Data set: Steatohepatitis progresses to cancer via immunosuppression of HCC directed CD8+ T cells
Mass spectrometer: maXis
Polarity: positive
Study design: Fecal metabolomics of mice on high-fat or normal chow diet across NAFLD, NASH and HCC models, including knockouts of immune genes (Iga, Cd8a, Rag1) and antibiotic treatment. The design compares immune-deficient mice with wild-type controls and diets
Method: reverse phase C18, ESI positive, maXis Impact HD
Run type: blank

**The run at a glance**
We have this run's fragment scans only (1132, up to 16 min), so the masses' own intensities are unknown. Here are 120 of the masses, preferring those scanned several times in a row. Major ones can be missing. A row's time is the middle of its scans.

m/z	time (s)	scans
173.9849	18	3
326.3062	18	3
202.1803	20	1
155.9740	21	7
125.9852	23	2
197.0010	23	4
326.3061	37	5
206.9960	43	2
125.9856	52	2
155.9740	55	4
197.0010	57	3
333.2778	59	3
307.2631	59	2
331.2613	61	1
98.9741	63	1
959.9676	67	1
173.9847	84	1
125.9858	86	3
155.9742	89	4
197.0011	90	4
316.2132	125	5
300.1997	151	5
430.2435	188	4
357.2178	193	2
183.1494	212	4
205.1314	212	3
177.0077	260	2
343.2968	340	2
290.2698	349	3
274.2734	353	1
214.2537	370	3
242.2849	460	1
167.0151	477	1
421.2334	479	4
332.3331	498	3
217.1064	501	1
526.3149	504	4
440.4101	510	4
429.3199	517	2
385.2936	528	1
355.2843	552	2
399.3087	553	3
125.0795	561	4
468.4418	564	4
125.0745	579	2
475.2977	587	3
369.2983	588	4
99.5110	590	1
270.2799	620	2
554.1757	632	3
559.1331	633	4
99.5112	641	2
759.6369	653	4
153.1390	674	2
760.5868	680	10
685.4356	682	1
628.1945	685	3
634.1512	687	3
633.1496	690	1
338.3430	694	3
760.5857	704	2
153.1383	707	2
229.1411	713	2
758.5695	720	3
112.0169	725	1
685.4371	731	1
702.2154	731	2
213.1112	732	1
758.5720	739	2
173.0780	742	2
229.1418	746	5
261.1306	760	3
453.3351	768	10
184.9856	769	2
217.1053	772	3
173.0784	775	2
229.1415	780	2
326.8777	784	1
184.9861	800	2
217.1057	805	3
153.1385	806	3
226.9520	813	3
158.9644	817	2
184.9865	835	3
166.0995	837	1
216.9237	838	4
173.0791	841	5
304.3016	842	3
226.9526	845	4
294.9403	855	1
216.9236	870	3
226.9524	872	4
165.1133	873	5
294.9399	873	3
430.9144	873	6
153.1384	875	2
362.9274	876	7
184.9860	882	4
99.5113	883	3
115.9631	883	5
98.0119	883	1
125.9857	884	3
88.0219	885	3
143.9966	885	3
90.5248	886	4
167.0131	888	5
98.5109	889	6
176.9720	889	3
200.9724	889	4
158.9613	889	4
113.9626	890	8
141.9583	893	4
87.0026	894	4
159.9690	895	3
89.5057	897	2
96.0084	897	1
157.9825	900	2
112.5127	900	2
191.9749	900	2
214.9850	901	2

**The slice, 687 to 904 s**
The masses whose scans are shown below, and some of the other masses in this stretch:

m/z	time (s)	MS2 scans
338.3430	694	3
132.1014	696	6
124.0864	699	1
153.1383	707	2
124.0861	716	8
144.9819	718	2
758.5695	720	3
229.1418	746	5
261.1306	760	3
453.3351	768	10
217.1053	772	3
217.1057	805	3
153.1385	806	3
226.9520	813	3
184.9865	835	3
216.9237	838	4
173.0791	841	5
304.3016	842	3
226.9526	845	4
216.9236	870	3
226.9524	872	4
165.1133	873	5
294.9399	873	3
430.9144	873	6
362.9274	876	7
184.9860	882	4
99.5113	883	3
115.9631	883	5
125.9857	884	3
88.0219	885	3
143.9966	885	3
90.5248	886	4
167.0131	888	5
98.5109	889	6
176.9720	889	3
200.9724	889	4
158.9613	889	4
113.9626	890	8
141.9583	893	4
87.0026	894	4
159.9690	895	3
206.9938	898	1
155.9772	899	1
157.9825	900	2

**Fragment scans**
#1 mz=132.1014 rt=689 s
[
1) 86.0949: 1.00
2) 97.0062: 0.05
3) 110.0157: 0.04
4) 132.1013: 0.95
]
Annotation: [M+H]+ of C6H13NO2; a weak lead is Leucine, CC(C)CC(N)C(=O)O or something close to it. Class: Carboxylic acids and derivatives. A better scan would help confirm this.
Fragment ions: 86.0949 = C5H12N+ loss of CH2O2; 132.1013 = C6H14NO2+ (precursor)

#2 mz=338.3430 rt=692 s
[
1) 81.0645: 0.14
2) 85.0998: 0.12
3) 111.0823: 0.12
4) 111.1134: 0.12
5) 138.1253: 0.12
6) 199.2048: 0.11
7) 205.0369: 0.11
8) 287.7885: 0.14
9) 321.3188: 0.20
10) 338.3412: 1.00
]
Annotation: The ion is C22H44NO+. A better scan would help confirm this.

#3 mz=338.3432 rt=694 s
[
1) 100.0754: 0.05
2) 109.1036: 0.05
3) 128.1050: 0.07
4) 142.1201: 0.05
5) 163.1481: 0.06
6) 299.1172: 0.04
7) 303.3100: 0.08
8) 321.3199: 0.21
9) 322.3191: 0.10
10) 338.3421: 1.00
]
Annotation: Best ion formula, uncertain: C22H44NO+.

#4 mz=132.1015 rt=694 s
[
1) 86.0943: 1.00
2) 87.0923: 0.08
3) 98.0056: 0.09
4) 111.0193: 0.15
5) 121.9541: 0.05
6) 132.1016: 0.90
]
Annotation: The ion is C6H14NO2+. A better scan would help confirm this.

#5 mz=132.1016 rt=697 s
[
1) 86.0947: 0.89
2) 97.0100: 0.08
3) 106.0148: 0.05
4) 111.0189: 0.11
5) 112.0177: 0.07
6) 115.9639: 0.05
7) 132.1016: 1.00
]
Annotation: [M+H]+ of C6H13NO2; a weak lead is Leucine, CC(C)CC(N)C(=O)O or something close to it. Class: Carboxylic acids and derivatives. A better scan would help confirm this.
Fragment ions: 86.0947 = C5H12N+ loss of CH2O2; 132.1016 = C6H14NO2+ (precursor)

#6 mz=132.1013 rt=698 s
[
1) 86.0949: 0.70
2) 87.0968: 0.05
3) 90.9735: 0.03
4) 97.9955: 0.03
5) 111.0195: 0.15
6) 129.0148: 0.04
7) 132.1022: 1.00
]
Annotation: [M+H]+ of C6H13NO2; a weak lead is Leucine, CC(C)CC(N)C(=O)O or something close to it. Class: Carboxylic acids and derivatives. A better scan would help confirm this.
Fragment ions: 86.0949 = C5H12N+ loss of CH2O2; 132.1022 = C6H14NO2+ (precursor)

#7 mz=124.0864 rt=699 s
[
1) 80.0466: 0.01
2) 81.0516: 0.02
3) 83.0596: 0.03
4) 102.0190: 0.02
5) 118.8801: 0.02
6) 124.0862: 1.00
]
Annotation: Best ion formula, uncertain: C6H10N3+. A better scan would help confirm this.

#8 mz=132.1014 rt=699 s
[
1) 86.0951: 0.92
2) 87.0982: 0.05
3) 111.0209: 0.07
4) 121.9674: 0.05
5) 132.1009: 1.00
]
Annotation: [M+H]+ of C6H13NO2; a weak lead is Leucine, CC(C)CC(N)C(=O)O or something close to it. Class: Carboxylic acids and derivatives. A better scan would help confirm this.
Fragment ions: 86.0951 = C5H12N+ loss of CH2O2; 132.1009 = C6H14NO2+ (precursor)

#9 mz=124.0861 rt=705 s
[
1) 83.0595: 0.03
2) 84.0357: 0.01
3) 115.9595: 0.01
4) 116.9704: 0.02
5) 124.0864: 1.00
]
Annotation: The ion is C6H10N3+. A better scan would help confirm this.

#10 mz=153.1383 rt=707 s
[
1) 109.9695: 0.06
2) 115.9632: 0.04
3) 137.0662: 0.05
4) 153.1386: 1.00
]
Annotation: Best ion formula, uncertain: C9H17N2+. A better scan would help confirm this.

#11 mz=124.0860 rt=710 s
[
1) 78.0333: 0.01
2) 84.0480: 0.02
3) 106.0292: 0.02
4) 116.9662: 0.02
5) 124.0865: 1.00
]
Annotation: Best ion formula, uncertain: C6H10N3+. A better scan would help confirm this.

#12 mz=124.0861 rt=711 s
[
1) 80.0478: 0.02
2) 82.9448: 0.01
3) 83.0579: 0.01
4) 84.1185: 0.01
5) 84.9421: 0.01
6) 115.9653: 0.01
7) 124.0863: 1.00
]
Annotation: The ion is C6H10N3+. A better scan would help confirm this.

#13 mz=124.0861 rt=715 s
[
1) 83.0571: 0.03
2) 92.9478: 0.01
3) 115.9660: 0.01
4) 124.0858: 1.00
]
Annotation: Best ion formula, uncertain: C6H10N3+. A better scan would help confirm this.

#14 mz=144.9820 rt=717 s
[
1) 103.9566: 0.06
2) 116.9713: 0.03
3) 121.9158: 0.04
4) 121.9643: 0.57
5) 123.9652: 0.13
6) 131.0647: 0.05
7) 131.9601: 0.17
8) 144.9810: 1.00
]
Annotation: Reads as inorganic or metal-containing ion.

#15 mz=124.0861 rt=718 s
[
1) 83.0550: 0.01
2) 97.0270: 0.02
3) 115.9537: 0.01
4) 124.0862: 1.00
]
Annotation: Best ion formula, uncertain: C6H10N3+. A better scan would help confirm this.

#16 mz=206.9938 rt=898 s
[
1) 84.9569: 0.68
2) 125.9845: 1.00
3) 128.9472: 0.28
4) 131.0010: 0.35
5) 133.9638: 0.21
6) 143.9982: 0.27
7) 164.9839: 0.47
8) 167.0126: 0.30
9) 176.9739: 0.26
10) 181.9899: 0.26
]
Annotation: Losses from the precursor: C2H2O to 164.9839, C6H6 to 128.9472. No confident formula. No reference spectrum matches.

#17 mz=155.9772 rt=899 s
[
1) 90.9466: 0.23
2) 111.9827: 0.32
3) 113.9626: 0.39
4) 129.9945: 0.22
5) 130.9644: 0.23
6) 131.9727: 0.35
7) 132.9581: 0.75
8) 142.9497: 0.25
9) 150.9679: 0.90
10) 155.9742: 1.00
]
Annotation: Reads as inorganic or metal-containing ion.

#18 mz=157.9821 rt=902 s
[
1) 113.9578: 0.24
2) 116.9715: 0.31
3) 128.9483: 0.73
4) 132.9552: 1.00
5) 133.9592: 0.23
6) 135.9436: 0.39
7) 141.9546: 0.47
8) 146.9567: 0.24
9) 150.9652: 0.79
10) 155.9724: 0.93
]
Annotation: Reads as inorganic or metal-containing ion. A better scan would help confirm this.

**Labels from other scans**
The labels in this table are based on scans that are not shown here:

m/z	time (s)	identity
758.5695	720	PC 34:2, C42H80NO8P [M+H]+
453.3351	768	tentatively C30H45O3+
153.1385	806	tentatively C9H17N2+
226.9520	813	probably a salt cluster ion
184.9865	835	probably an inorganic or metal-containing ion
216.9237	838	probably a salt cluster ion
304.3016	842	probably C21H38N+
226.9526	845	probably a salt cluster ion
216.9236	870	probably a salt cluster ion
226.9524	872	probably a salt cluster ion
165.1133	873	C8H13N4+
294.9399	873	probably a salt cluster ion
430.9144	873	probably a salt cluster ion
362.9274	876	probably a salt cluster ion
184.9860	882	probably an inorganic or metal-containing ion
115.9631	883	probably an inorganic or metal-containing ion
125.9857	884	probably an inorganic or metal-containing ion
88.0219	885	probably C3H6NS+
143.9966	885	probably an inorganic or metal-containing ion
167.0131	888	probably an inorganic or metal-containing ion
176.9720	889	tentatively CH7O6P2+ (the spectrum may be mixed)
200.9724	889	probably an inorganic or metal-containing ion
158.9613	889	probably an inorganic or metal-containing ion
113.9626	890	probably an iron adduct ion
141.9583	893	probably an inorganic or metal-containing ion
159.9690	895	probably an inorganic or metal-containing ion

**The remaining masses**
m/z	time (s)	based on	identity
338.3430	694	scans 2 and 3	probably C22H44NO+
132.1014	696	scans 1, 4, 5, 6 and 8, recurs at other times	tentatively Leucine or an isomer, C6H13NO2 [M+H]+ (perhaps background, or a peak's tail)
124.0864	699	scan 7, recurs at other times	tentatively C6H10N3+ (perhaps background, or a peak's tail)
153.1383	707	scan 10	tentatively C9H17N2+
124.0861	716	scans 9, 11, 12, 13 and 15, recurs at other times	probably C6H10N3+ (perhaps background, or a peak's tail)
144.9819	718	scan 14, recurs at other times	probably an inorganic or metal-containing ion (perhaps background, or a peak's tail)
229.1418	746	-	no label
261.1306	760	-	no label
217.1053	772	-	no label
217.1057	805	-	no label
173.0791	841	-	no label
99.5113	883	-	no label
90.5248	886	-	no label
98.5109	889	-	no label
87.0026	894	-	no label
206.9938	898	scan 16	no label
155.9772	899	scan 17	probably an inorganic or metal-containing ion
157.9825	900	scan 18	probably an inorganic or metal-containing ion